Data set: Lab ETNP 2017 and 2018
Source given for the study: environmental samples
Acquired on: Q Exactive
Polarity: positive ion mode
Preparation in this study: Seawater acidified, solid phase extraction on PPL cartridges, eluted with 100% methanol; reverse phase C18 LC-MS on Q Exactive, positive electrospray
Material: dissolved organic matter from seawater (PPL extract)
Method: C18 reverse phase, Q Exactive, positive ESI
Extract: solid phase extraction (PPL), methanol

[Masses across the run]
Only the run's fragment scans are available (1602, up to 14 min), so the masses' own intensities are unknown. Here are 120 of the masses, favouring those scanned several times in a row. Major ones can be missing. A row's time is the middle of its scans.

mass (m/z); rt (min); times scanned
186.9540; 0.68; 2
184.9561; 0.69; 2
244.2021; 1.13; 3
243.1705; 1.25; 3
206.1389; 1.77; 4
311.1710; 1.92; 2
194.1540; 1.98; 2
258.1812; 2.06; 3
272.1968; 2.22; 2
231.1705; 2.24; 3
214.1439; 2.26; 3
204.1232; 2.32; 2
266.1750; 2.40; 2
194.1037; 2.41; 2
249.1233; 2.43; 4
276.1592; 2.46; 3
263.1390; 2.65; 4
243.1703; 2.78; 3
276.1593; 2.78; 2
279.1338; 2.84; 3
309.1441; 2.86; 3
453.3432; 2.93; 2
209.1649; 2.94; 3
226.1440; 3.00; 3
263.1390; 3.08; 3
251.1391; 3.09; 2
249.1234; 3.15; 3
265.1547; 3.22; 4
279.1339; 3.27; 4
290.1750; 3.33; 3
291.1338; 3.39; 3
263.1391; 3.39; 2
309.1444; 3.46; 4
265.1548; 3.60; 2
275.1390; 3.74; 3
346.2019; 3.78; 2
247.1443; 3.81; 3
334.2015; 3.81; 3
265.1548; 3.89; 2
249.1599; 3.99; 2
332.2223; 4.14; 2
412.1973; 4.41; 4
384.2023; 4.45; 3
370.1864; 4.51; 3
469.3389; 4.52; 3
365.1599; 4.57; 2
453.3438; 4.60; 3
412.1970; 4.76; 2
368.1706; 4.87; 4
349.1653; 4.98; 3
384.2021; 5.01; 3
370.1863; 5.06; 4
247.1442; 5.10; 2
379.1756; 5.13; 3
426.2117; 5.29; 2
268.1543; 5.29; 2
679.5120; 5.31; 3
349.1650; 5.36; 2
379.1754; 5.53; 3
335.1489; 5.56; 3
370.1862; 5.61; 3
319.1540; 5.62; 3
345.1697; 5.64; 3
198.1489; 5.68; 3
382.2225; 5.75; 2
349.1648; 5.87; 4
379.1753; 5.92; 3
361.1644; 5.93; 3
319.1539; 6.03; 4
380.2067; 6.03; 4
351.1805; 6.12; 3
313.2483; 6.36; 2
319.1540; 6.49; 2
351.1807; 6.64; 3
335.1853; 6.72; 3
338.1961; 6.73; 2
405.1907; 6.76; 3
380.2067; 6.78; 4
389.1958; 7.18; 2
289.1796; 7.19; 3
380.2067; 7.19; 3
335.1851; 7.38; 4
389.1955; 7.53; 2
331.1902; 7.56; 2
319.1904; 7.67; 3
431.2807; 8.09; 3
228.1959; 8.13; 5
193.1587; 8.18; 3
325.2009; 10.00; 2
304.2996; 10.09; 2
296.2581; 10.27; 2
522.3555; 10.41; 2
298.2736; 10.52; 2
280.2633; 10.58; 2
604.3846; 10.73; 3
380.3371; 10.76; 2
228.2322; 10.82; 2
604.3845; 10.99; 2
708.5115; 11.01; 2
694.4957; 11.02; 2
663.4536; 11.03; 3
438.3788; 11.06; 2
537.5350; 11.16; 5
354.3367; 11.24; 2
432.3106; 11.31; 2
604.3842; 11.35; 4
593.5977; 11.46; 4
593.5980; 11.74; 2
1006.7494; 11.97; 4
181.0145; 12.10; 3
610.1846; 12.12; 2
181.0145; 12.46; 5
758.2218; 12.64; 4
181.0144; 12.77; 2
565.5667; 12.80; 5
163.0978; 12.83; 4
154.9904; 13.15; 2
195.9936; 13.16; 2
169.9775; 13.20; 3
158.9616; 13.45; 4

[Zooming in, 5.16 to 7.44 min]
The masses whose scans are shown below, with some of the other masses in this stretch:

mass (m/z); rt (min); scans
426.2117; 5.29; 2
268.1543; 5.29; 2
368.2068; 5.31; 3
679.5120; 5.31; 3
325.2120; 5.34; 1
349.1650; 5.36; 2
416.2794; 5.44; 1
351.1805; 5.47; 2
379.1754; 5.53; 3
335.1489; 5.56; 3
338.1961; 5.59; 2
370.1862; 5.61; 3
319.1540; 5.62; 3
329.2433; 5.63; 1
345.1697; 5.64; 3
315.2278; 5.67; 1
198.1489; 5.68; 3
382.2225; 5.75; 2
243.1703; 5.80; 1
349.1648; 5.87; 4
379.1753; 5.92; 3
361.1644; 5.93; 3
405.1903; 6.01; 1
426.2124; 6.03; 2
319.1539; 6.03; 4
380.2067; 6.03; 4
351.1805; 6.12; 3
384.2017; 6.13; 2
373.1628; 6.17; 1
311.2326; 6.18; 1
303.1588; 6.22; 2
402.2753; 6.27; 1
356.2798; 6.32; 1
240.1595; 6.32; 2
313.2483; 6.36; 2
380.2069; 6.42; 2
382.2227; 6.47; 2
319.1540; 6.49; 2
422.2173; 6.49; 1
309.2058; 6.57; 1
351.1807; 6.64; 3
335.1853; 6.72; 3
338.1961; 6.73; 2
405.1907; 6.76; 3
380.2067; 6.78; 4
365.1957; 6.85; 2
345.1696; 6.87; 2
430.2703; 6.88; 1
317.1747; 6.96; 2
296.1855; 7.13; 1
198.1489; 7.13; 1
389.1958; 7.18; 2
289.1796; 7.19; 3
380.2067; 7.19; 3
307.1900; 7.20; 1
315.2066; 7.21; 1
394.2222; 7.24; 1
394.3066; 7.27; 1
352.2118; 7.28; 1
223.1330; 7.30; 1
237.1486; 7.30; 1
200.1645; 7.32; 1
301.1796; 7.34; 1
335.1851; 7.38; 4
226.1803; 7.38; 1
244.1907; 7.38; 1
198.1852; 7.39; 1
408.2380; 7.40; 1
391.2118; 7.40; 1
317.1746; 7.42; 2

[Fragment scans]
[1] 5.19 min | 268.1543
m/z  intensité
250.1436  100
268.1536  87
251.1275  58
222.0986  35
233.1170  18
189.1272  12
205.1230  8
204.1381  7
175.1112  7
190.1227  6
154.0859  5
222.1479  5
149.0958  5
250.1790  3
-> Ion formula C14H22NO4+; adduct and structure open. Confidence 0.99.
Peak assignments: 268.1536 = C14H22NO4+ (precursor); 251.1275 = C14H19O4+ (loss of NH3); 250.1436 = C14H20NO3+ (loss of H2O); 233.1170 = C14H17O3+ (loss of H2O + NH3); 222.1479 = C13H20NO2+ (loss of CH2O2); 205.1230 = C13H17O2+ (loss of CH5NO2); 204.1381 = C13H18NO+ (loss of CH2O2 + H2O); 190.1227 = C12H16NO+ (loss of C2H6O3); 189.1272 = C13H17O+ (loss of CH5NO3); 175.1112 = C12H15O+ (loss of C2H7NO3); 154.0859 = C8H12NO2+ (loss of C6H10O2); 149.0958 = C10H13O+ (loss of C4H9NO3)

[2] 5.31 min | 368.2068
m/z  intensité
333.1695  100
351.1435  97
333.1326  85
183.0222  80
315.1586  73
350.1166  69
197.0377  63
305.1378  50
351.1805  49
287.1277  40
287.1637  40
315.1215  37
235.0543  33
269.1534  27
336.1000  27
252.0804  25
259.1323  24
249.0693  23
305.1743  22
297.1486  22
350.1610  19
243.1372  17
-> Ion C19H30NO6+, likely [M+NH4]+ of C19H26O6; structure open. Confidence 0.99.
Peak assignments: 351.1805 = C19H27O6+ (loss of NH3); 333.1695 = C19H25O5+ (loss of H2O + NH3); 315.1586 = C19H23O4+ (loss of 2 H2O + NH3); 305.1743 = C18H25O4+ (loss of CH5NO2); 305.1378 = C17H21O5+; 297.1486 = C19H21O3+; 287.1637 = C18H23O3+; 287.1277 = C17H19O4+; 269.1534 = C18H21O2+; 259.1323 = C16H19O3+; 243.1372 = C16H19O2+

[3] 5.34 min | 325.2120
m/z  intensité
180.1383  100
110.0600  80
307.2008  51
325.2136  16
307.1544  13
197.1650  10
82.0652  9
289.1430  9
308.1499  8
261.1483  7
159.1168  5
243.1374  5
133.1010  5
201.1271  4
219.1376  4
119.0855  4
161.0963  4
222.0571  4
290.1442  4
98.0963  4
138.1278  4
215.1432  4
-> Ion formula C17H29N2O4+; adduct and structure open. Confidence 0.99.
Peak assignments: 325.2136 = C17H29N2O4+ (precursor); 307.2008 = C17H27N2O3+ (loss of H2O); 261.1483 = C16H21O3+; 243.1374 = C16H19O2+; 219.1376 = C14H19O2+ (loss of C3H10N2O2); 201.1271 = C14H17O+; 197.1650 = C11H21N2O+ (loss of C6H8O3); 180.1383 = C11H18NO+ (loss of C6H11NO3); 159.1168 = C12H15+ (loss of C5H14N2O4); 133.1010 = C10H13+ (loss of C7H16N2O4); 119.0855 = C9H11+; 110.0600 = C6H8NO+; 82.0652 = C5H8N+

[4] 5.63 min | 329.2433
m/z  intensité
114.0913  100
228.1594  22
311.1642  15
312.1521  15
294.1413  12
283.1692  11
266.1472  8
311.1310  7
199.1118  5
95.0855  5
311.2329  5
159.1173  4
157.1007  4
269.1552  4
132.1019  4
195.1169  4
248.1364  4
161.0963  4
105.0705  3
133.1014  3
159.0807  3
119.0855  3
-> Tentative composition C17H33N2O4+. Confidence 0.58.
Possible structures for C17H32N2O4 [M+H]+ (probability): CC(=O)NCCCCNC(=O)CCCCCCCCCC(=O)O (in silico) (0.11); something else (0.89)
Peak assignments: 311.2329 = C17H31N2O3+ (loss of H2O); 228.1594 = C12H22NO3+ (loss of C5H11NO); 159.1173 = C12H15+; 157.1007 = C12H13+; 114.0913 = C6H12NO+; 95.0855 = C7H11+

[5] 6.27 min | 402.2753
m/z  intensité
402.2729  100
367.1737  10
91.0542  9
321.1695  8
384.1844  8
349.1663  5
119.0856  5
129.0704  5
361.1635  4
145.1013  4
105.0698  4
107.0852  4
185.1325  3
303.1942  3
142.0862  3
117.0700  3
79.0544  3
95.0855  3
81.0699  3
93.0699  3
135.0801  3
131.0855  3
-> Fragments with one fitting formula: 145.1013 C11H13+, 142.0862 C7H12NO2+, 135.0801 C9H11O+, 131.0855 C10H11+, 129.0704 C10H9+, 119.0856 C9H11+, 117.0700 C9H9+, 107.0852 C8H11+, 105.0698 C8H9+, 95.0855 C7H11+, 93.0699 C7H9+, 91.0542 C7H7+, 81.0699 C6H9+, 79.0544 C6H7+. Commonly read as 91.0542 (benzyl or tropylium), though other structures fit.

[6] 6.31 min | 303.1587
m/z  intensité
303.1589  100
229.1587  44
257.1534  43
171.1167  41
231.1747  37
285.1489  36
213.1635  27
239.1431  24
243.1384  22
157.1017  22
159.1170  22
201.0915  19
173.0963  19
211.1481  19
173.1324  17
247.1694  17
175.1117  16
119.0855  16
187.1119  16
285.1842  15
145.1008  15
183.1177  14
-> Ion formula C18H23O4+; adduct and structure open. Confidence 1.00.
Peak assignments: 303.1589 = C18H23O4+ (precursor); 285.1489 = C18H21O3+ (loss of H2O); 257.1534 = C17H21O2+ (loss of CH2O2); 247.1694 = C16H23O2+ (loss of C2O2); 243.1384 = C16H19O2+ (loss of C2H4O2); 239.1431 = C17H19O+ (loss of CH2O2 + H2O); 231.1747 = C16H23O+ (loss of C2O3); 229.1587 = C16H21O+ (loss of C2H2O3); 213.1635 = C16H21+ (loss of C2H2O4); 211.1481 = C16H19+ (loss of C2H4O4); 201.0915 = C13H13O2+ (loss of C5H10O2); 187.1119 = C13H15O+ (loss of C5H8O3); 183.1177 = C14H15+ (loss of C4H8O4); 175.1117 = C12H15O+ (loss of C6H8O3); 173.1324 = C13H17+ (loss of C5H6O4); 173.0963 = C12H13O+ (loss of C6H10O3); 171.1167 = C13H15+ (loss of C5H8O4); 159.1170 = C12H15+ (loss of C6H8O4); 157.1017 = C12H13+ (loss of C6H10O4); 145.1008 = C11H13+ (loss of C7H10O4); 119.0855 = C9H11+ (loss of C9H12O4)

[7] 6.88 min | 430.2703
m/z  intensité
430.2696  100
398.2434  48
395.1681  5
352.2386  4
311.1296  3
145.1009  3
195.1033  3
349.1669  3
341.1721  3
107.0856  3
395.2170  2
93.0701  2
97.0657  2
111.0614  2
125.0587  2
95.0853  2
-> Candidate ion formulas, none certain: C24H36N3O4+, score 0.38. Precursor loses CH4O to 398.2434. Fragments with one fitting formula: 145.1009 C11H13+, 107.0856 C8H11+.

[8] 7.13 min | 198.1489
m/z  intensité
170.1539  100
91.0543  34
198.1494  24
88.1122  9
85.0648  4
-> Ion formula C11H20NO2+; adduct and structure open. Possibly formed in the source. Confidence 1.00.
Peak assignments: 198.1494 = C11H20NO2+ (precursor); 170.1539 = C10H20NO+ (loss of CO); 91.0543 = C7H7+; 88.1122 = C5H14N+ (loss of C6H6O2)

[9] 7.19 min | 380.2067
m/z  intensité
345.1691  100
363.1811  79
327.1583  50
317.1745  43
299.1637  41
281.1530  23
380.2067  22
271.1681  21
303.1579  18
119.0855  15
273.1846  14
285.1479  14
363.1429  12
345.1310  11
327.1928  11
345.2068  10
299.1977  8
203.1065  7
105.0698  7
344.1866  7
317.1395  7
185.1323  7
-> Ion formula C20H30NO6+; adduct and structure open. Confidence 1.00.
Peak assignments: 380.2067 = C20H30NO6+ (precursor); 363.1811 = C20H27O6+ (loss of NH3); 345.1691 = C20H25O5+ (loss of H2O + NH3); 344.1866 = C20H26NO4+ (loss of 2 H2O); 327.1583 = C20H23O4+ (loss of 2 H2O + NH3); 317.1745 = C19H25O4+ (loss of CH5NO2); 317.1395 = C18H21O5+; 303.1579 = C18H23O4+ (loss of C2H7NO2); 299.1637 = C19H23O3+; 285.1479 = C18H21O3+; 281.1530 = C19H21O2+; 273.1846 = C18H25O2+ (loss of C2H5NO4); 203.1065 = C13H15O2+ (loss of C7H15NO4); 185.1323 = C14H17+ (loss of C6H13NO6); 119.0855 = C9H11+; 105.0698 = C8H9+

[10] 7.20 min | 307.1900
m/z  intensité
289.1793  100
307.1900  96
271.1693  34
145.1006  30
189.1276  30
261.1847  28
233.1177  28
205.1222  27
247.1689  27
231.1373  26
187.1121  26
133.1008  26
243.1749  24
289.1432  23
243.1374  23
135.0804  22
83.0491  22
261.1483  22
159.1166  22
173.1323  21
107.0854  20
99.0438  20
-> Ion formula C18H27O4+; adduct and structure open. Confidence 0.99.
Peak assignments: 307.1900 = C18H27O4+ (precursor); 289.1793 = C18H25O3+ (loss of H2O); 271.1693 = C18H23O2+ (loss of 2 H2O); 261.1847 = C17H25O2+ (loss of CH2O2); 261.1483 = C16H21O3+ (loss of C2H6O); 247.1689 = C16H23O2+ (loss of C2H4O2); 243.1749 = C17H23O+ (loss of CH2O2 + H2O); 243.1374 = C16H19O2+; 233.1177 = C14H17O3+ (loss of C4H10O); 231.1373 = C15H19O2+ (loss of C3H8O2); 205.1222 = C13H17O2+ (loss of C5H10O2); 189.1276 = C13H17O+ (loss of C5H10O3); 187.1121 = C13H15O+ (loss of C5H12O3); 173.1323 = C13H17+ (loss of C5H10O4); 159.1166 = C12H15+ (loss of C6H12O4); 145.1006 = C11H13+ (loss of C7H14O4); 135.0804 = C9H11O+ (loss of C9H16O3); 133.1008 = C10H13+ (loss of C8H14O4); 107.0854 = C8H11+; 99.0438 = C5H7O2+; 83.0491 = C5H7O+

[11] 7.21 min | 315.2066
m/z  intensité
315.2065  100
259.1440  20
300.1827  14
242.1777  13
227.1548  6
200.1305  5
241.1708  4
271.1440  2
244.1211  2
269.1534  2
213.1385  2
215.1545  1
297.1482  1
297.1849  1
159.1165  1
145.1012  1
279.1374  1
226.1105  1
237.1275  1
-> Ion formula C19H27N2O2+; adduct and structure open. Confidence 0.99.
Peak assignments: 315.2065 = C19H27N2O2+ (precursor); 300.1827 = C18H24N2O2+•; 271.1440 = C16H19N2O2+ (loss of C3H8); 269.1534 = C18H21O2+ (loss of CH6N2); 259.1440 = C15H19N2O2+ (loss of C4H8); 244.1211 = C14H16N2O2+•; 242.1777 = C16H22N2+•; 241.1708 = C16H21N2+ (loss of C3H6O2); 227.1548 = C15H19N2+ (loss of C4H8O2); 215.1545 = C14H19N2+ (loss of C5H8O2); 213.1385 = C14H17N2+ (loss of C5H10O2); 200.1305 = C13H16N2+•

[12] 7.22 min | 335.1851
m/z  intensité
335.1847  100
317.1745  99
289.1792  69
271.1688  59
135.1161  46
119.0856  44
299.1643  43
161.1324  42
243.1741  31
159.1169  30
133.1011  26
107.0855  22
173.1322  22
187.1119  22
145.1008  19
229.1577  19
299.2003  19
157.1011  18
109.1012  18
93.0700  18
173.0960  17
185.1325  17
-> Ion formula C19H27O5+; adduct and structure open. Confidence 1.00.
Peak assignments: 335.1847 = C19H27O5+ (precursor); 317.1745 = C19H25O4+ (loss of H2O); 299.1643 = C19H23O3+ (loss of 2 H2O); 289.1792 = C18H25O3+ (loss of CH2O2); 271.1688 = C18H23O2+ (loss of CH2O2 + H2O); 243.1741 = C17H23O+ (loss of C2H4O4); 229.1577 = C16H21O+ (loss of C3H6O4); 187.1119 = C13H15O+ (loss of C6H12O4); 185.1325 = C14H17+ (loss of C5H10O5); 173.1322 = C13H17+ (loss of C6H10O5); 173.0960 = C12H13O+ (loss of C7H14O4); 161.1324 = C12H17+ (loss of C7H10O5); 159.1169 = C12H15+ (loss of C7H12O5); 157.1011 = C12H13+ (loss of C7H14O5); 145.1008 = C11H13+ (loss of C8H14O5); 135.1161 = C10H15+; 133.1011 = C10H13+; 119.0856 = C9H11+; 109.1012 = C8H13+; 107.0855 = C8H11+; 93.0700 = C7H9+

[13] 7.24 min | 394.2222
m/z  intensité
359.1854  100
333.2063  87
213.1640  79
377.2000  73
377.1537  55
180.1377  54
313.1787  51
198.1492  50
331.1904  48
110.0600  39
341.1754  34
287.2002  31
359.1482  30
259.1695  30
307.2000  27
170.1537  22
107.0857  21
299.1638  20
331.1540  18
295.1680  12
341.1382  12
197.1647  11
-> Ion formula C21H32NO6+; adduct and structure open. Confidence 0.97.
Peak assignments: 359.1854 = C21H27O5+ (loss of H2O + NH3); 341.1754 = C21H25O4+ (loss of 2 H2O + NH3); 333.2063 = C20H29O4+ (loss of CH3NO2); 331.1904 = C20H27O4+ (loss of CH5NO2); 331.1540 = C19H23O5+; 313.1787 = C20H25O3+; 299.1638 = C19H23O3+; 287.2002 = C19H27O2+ (loss of C2H5NO4); 259.1695 = C17H23O2+ (loss of C4H9NO4); 213.1640 = C16H21+ (loss of C5H11NO6); 198.1492 = C11H20NO2+ (loss of C10H12O4); 180.1377 = C11H18NO+; 170.1537 = C10H20NO+; 107.0857 = C8H11+

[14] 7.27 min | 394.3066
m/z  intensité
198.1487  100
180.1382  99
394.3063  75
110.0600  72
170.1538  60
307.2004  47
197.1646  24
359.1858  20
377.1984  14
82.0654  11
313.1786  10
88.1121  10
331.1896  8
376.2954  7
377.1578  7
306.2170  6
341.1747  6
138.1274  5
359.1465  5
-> Ion formula C22H40N3O3+; adduct and structure open. Confidence 0.97.
Peak assignments: 394.3063 = C22H40N3O3+ (precursor); 376.2954 = C22H38N3O2+ (loss of H2O); 307.2004 = C17H27N2O3+ (loss of C5H13N); 306.2170 = C17H28N3O2+ (loss of C5H12O); 198.1487 = C11H20NO2+ (loss of C11H20N2O); 197.1646 = C11H21N2O+ (loss of C11H19NO2); 180.1382 = C11H18NO+; 170.1538 = C10H20NO+; 138.1274 = C9H16N+; 110.0600 = C6H8NO+; 88.1121 = C5H14N+; 82.0654 = C5H8N+

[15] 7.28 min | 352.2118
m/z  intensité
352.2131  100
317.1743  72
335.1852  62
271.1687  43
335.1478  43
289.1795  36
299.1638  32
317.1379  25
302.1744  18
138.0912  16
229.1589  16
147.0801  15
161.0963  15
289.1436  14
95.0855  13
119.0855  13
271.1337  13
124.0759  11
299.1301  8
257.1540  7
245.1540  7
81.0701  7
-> Ion formula C19H30NO5+; adduct and structure open. Confidence 1.00.
Peak assignments: 352.2131 = C19H30NO5+ (precursor); 335.1852 = C19H27O5+ (loss of NH3); 317.1743 = C19H25O4+ (loss of H2O + NH3); 302.1744 = C18H24NO3+; 299.1638 = C19H23O3+ (loss of 2 H2O + NH3); 289.1795 = C18H25O3+ (loss of CH5NO2); 289.1436 = C17H21O4+; 271.1687 = C18H23O2+; 271.1337 = C17H19O3+; 257.1540 = C17H21O2+; 245.1540 = C16H21O2+ (loss of C3H9NO3); 229.1589 = C16H21O+ (loss of C3H9NO4); 161.0963 = C11H13O+ (loss of C8H17NO4); 147.0801 = C10H11O+; 119.0855 = C9H11+; 95.0855 = C7H11+; 81.0701 = C6H9+

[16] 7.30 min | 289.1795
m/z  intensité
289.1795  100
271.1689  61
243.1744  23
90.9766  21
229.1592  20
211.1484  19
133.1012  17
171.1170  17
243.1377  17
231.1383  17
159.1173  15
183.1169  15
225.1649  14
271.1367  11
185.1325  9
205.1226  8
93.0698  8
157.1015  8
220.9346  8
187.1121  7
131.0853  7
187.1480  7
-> Ion formula C18H25O3+; adduct and structure open. Confidence 0.98.
Peak assignments: 289.1795 = C18H25O3+ (precursor); 271.1689 = C18H23O2+ (loss of H2O); 243.1744 = C17H23O+ (loss of CH2O2); 243.1377 = C16H19O2+ (loss of C2H6O); 231.1383 = C15H19O2+ (loss of C3H6O); 229.1592 = C16H21O+ (loss of C2H4O2); 211.1484 = C16H19+ (loss of C2H6O3); 205.1226 = C13H17O2+ (loss of C5H8O); 187.1480 = C14H19+ (loss of C4H6O3); 187.1121 = C13H15O+ (loss of C5H10O2); 185.1325 = C14H17+ (loss of C4H8O3); 183.1169 = C14H15+ (loss of C4H10O3); 171.1170 = C13H15+ (loss of C5H10O3); 159.1173 = C12H15+ (loss of C6H10O3); 157.1015 = C12H13+ (loss of C6H12O3); 133.1012 = C10H13+ (loss of C8H12O3); 131.0853 = C10H11+ (loss of C8H14O3); 93.0698 = C7H9+ (loss of C11H16O3)

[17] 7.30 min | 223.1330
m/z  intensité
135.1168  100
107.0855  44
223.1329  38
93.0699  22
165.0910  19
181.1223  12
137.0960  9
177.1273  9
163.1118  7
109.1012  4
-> Ion C13H19O3+, likely [M+H]+ of C13H18O3; structure open. Confidence 0.81.
Peak assignments: 223.1329 = C13H19O3+ (precursor); 181.1223 = C11H17O2+ (loss of C2H2O); 177.1273 = C12H17O+ (loss of CH2O2); 165.0910 = C10H13O2+ (loss of C3H6O); 163.1118 = C11H15O+ (loss of C2H4O2); 137.0960 = C9H13O+ (loss of C4H6O2); 135.1168 = C10H15+ (loss of C3H4O3); 107.0855 = C8H11+ (loss of C5H8O3); 93.0699 = C7H9+ (loss of C6H10O3)

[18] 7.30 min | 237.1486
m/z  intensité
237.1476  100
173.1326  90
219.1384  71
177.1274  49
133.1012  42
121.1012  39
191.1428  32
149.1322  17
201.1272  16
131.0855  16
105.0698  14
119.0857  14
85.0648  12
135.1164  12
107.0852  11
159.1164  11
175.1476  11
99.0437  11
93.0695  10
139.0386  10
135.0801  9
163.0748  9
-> Ion C14H21O3+, likely [M+H]+ of C14H20O3; structure open. Confidence 0.93.
Peak assignments: 237.1476 = C14H21O3+ (precursor); 219.1384 = C14H19O2+ (loss of H2O); 201.1272 = C14H17O+ (loss of 2 H2O); 191.1428 = C13H19O+ (loss of CH2O2); 177.1274 = C12H17O+ (loss of C2H4O2); 175.1476 = C13H19+ (loss of CH2O3); 173.1326 = C13H17+ (loss of CH2O2 + H2O); 163.0748 = C10H11O2+ (loss of C4H10O); 159.1164 = C12H15+ (loss of C2H6O3); 149.1322 = C11H17+ (loss of C3H4O3); 139.0386 = C7H7O3+ (loss of C7H14); 135.1164 = C10H15+ (loss of C4H6O3); 135.0801 = C9H11O+ (loss of C5H10O2); 133.1012 = C10H13+ (loss of C4H8O3); 131.0855 = C10H11+ (loss of C4H10O3); 121.1012 = C9H13+ (loss of C5H8O3); 119.0857 = C9H11+ (loss of C5H10O3); 107.0852 = C8H11+ (loss of C6H10O3); 105.0698 = C8H9+ (loss of C6H12O3); 99.0437 = C5H7O2+ (loss of C9H14O); 93.0695 = C7H9+ (loss of C7H12O3); 85.0648 = C5H9O+ (loss of C9H12O2)

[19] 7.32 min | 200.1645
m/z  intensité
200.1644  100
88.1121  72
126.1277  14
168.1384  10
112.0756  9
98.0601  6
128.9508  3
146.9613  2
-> Ion formula C11H22NO2+; adduct and structure open. Confidence 0.99.
Peak assignments: 200.1644 = C11H22NO2+ (precursor); 168.1384 = C10H18NO+ (loss of CH4O); 126.1277 = C8H16N+ (loss of C3H6O2); 112.0756 = C6H10NO+ (loss of C5H12O); 98.0601 = C5H8NO+ (loss of C6H14O); 88.1121 = C5H14N+ (loss of C6H8O2)

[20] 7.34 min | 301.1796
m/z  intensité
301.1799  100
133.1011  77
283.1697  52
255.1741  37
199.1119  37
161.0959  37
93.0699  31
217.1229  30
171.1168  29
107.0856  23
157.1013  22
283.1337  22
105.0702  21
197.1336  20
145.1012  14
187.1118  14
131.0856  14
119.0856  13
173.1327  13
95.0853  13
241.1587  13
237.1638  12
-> Ion formula C19H25O3+; adduct and structure open. Confidence 1.00.
Peak assignments: 301.1799 = C19H25O3+ (precursor); 283.1697 = C19H23O2+ (loss of H2O); 255.1741 = C18H23O+ (loss of CH2O2); 241.1587 = C17H21O+ (loss of C2H4O2); 237.1638 = C18H21+ (loss of CH2O2 + H2O); 217.1229 = C14H17O2+ (loss of C5H8O); 199.1119 = C14H15O+ (loss of C5H10O2); 187.1118 = C13H15O+ (loss of C6H10O2); 173.1327 = C13H17+ (loss of C6H8O3); 171.1168 = C13H15+ (loss of C6H10O3); 161.0959 = C11H13O+ (loss of C8H12O2); 157.1013 = C12H13+ (loss of C7H12O3); 145.1012 = C11H13+ (loss of C8H12O3); 133.1011 = C10H13+ (loss of C9H12O3); 131.0856 = C10H11+ (loss of C9H14O3); 119.0856 = C9H11+ (loss of C10H14O3); 107.0856 = C8H11+ (loss of C11H14O3); 105.0702 = C8H9+ (loss of C11H16O3); 95.0853 = C7H11+; 93.0699 = C7H9+

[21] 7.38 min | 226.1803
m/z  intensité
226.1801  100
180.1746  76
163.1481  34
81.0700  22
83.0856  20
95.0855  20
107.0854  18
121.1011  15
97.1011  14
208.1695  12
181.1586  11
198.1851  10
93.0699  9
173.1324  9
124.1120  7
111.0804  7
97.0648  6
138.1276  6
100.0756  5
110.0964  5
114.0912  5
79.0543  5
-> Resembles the [M+H-H2O]+ spectrum of Brassylic acid (O=C(O)CCCCCCCCCCCC(=O)O, m/z 227.1642); the precursor differs by +HN -O. That gives C13H24NO2+. Reads as O replaced by NH (such as acid to amide). The scaffold is a hypothesis.
Peak assignments: 226.1801 = C13H24NO2+ (precursor); 208.1695 = C13H22NO+ (loss of H2O); 181.1586 = C12H21O+ (loss of CH3NO); 180.1746 = C12H22N+ (loss of CH2O2); 173.1324 = C13H17+ (loss of 2 H2O + NH3); 163.1481 = C12H19+ (loss of CH5NO2); 138.1276 = C9H16N+ (loss of C4H8O2); 124.1120 = C8H14N+ (loss of C5H10O2); 121.1011 = C9H13+ (loss of C4H11NO2); 114.0912 = C6H12NO+ (loss of C7H12O); 111.0804 = C7H11O+ (loss of C6H13NO); 110.0964 = C7H12N+ (loss of C6H12O2); 107.0854 = C8H11+ (loss of C5H13NO2); 100.0756 = C5H10NO+ (loss of C8H14O); 97.1011 = C7H13+ (loss of C6H11NO2); 97.0648 = C6H9O+ (loss of C7H15NO); 95.0855 = C7H11+ (loss of C6H13NO2); 93.0699 = C7H9+ (loss of C6H15NO2); 83.0856 = C6H11+ (loss of C7H13NO2); 81.0700 = C6H9+ (loss of C7H15NO2); 79.0543 = C6H7+ (loss of C7H17NO2)

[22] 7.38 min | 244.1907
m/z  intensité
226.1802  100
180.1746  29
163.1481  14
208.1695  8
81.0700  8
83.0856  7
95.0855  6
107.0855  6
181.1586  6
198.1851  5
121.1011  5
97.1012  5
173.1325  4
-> Ion C13H26NO3+, likely [M+H]+ of C13H25NO3; structure open. Confidence 0.99. Likely class: Fatty Acyls.
Possible structures for C13H25NO3 [M+H]+ (probability): 13-amino-13-oxotridecanoic acid, NC(=O)CCCCCCCCCCCC(=O)O (in silico) (0.21); something else (0.79)
Peak assignments: 226.1802 = C13H24NO2+ (loss of H2O); 208.1695 = C13H22NO+ (loss of 2 H2O); 198.1851 = C12H24NO+ (loss of CH2O2); 181.1586 = C12H21O+ (loss of CH5NO2); 180.1746 = C12H22N+ (loss of CH2O2 + H2O); 173.1325 = C13H17+; 163.1481 = C12H19+; 121.1011 = C9H13+; 107.0855 = C8H11+; 97.1012 = C7H13+ (loss of C6H13NO3); 95.0855 = C7H11+ (loss of C6H15NO3); 83.0856 = C6H11+ (loss of C7H15NO3); 81.0700 = C6H9+ (loss of C7H17NO3)

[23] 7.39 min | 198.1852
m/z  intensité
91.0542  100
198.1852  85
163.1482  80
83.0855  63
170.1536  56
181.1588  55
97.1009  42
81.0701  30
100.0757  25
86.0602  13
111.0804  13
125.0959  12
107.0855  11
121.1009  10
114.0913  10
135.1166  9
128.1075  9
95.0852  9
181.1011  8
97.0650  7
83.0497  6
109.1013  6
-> Ion formula C12H24NO+; adduct and structure open. Confidence 1.00.
Peak assignments: 198.1852 = C12H24NO+ (precursor); 181.1588 = C12H21O+ (loss of NH3); 170.1536 = C10H20NO+ (loss of C2H4); 163.1482 = C12H19+ (loss of H2O + NH3); 135.1166 = C10H15+; 128.1075 = C7H14NO+ (loss of C5H10); 125.0959 = C8H13O+ (loss of C4H11N); 121.1009 = C9H13+; 114.0913 = C6H12NO+ (loss of C6H12); 111.0804 = C7H11O+ (loss of C5H13N); 109.1013 = C8H13+ (loss of C4H11NO); 107.0855 = C8H11+; 100.0757 = C5H10NO+ (loss of C7H14); 97.1009 = C7H13+ (loss of C5H11NO); 97.0650 = C6H9O+ (loss of C6H15N); 95.0852 = C7H11+ (loss of C5H13NO); 91.0542 = C7H7+; 86.0602 = C4H8NO+ (loss of C8H16); 83.0855 = C6H11+ (loss of C6H13NO); 83.0497 = C5H7O+ (loss of C7H17N); 81.0701 = C6H9+ (loss of C6H15NO)

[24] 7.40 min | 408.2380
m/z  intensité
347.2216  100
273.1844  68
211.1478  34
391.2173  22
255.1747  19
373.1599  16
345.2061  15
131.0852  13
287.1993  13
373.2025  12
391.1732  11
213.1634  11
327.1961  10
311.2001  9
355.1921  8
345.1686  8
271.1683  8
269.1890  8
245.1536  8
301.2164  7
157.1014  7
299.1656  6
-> Ion C22H34NO6+, likely [M+NH4]+ of C22H30O6; structure open. Confidence 0.98.
Peak assignments: 347.2216 = C21H31O4+ (loss of CH3NO2); 345.2061 = C21H29O4+ (loss of CH5NO2); 345.1686 = C20H25O5+; 327.1961 = C21H27O3+; 311.2001 = C21H27O2+; 301.2164 = C20H29O2+ (loss of C2H5NO4); 273.1844 = C18H25O2+ (loss of C4H9NO4); 271.1683 = C18H23O2+ (loss of C4H11NO4); 269.1890 = C19H25O+ (loss of C3H9NO5); 255.1747 = C18H23O+ (loss of C4H11NO5); 245.1536 = C16H21O2+ (loss of C6H13NO4); 213.1634 = C16H21+ (loss of C6H13NO6); 211.1478 = C16H19+ (loss of C6H15NO6); 157.1014 = C12H13+; 131.0852 = C10H11+

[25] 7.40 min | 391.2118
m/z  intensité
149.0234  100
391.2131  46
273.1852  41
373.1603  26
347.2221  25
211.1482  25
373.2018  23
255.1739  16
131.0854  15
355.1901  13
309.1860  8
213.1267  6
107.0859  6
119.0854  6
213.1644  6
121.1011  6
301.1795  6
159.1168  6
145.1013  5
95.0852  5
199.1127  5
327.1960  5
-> Appears at about the same time as scan 24, and together they fit one molecule, C22H30O6, as [M+NH4]+ there and [M+H]+ here. So this ion is probably C22H31O6+.
Peak assignments: 391.2131 = C22H31O6+ (precursor); 373.2018 = C22H29O5+ (loss of H2O); 355.1901 = C22H27O4+ (loss of 2 H2O); 347.2221 = C21H31O4+ (loss of CO2); 327.1960 = C21H27O3+ (loss of CH2O2 + H2O); 309.1860 = C21H25O2+; 301.1795 = C19H25O3+ (loss of C3H6O3); 273.1852 = C18H25O2+ (loss of C4H6O4); 255.1739 = C18H23O+ (loss of C4H8O5); 213.1644 = C16H21+ (loss of C6H10O6); 213.1267 = C15H17O+ (loss of C7H14O5); 211.1482 = C16H19+ (loss of C6H12O6); 199.1127 = C14H15O+ (loss of C8H16O5); 159.1168 = C12H15+; 149.0234 = C8H5O3+; 145.1013 = C11H13+; 131.0854 = C10H11+; 121.1011 = C9H13+; 119.0854 = C9H11+; 107.0859 = C8H11+; 95.0852 = C7H11+

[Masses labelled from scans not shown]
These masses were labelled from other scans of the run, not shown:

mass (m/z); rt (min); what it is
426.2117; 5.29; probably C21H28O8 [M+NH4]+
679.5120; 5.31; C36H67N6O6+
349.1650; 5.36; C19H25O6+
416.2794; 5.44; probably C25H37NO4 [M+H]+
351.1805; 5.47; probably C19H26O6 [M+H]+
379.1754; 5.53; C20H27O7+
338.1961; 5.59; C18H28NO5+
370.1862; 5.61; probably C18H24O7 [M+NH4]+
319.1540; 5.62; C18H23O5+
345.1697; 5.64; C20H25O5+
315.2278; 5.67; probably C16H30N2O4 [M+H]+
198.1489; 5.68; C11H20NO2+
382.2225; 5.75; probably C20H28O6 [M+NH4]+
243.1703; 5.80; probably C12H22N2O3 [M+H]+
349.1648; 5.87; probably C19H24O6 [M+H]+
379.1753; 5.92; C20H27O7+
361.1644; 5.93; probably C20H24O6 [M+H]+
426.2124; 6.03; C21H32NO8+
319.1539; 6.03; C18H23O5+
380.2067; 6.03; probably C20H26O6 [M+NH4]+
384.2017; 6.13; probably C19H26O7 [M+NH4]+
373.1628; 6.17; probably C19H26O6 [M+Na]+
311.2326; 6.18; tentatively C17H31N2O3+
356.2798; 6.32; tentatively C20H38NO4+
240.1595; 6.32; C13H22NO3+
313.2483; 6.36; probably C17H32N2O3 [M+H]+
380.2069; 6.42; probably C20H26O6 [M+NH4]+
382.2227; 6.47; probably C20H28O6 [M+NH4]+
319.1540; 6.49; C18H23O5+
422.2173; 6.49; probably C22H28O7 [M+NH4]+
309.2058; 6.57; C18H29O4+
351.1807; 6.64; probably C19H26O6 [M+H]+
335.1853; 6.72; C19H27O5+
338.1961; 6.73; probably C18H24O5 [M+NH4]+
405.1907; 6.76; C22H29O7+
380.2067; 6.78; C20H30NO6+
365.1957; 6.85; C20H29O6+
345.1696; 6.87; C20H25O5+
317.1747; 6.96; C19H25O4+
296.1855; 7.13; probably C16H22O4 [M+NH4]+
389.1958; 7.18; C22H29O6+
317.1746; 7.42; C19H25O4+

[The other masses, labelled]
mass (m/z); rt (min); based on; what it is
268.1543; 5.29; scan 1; C14H22NO4+
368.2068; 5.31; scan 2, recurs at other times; probably C19H26O6 [M+NH4]+ (perhaps background, or a peak's tail)
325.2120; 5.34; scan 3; C17H29N2O4+
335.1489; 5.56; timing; probably [M+H-H2O]+ of the molecule that gives 370.1862 (C18H24O7)
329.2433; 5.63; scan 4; tentatively C17H33N2O4+
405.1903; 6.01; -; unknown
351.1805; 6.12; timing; probably [M+H]+ of the molecule that gives 373.1628 (C19H26O6)
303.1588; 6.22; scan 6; C18H23O4+
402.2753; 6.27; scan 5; unknown
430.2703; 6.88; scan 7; unknown
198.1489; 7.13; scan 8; C11H20NO2+
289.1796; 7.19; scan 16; C18H25O3+
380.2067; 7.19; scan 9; C20H30NO6+
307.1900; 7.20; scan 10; C18H27O4+
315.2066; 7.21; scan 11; C19H27N2O2+
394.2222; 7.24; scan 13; C21H32NO6+
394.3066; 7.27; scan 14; C22H40N3O3+
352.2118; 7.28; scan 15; C19H30NO5+
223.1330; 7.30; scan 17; probably C13H18O3 [M+H]+
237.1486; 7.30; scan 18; probably C14H20O3 [M+H]+
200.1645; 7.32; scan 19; C11H22NO2+
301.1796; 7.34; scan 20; C19H25O3+
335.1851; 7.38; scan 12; C19H27O5+
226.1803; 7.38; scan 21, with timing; probably [M+H-H2O]+ of the molecule that gives 244.1907 (C13H25NO3)
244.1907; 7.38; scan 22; probably C13H25NO3 [M+H]+
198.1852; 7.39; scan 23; C12H24NO+
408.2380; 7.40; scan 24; probably C22H30O6 [M+NH4]+
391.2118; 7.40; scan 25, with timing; probably [M+H]+ of the molecule that gives 408.2380 (C22H30O6)

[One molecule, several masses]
- At 5.61 min, 2 masses probably come from one molecule, C18H24O7: 370.1862 [M+NH4]+ and 335.1489 [M+H-H2O]+.
- At 6.17 min, 2 masses probably come from one molecule, C19H26O6: 373.1628 [M+Na]+ and 351.1805 [M+H]+.
- At 7.38 min, 2 masses probably come from one molecule, C13H25NO3: 244.1907 [M+H]+ and 226.1803 [M+H-H2O]+.
- At 7.40 min, 2 masses probably come from one molecule, C22H30O6: 408.2380 [M+NH4]+ and 391.2118 [M+H]+.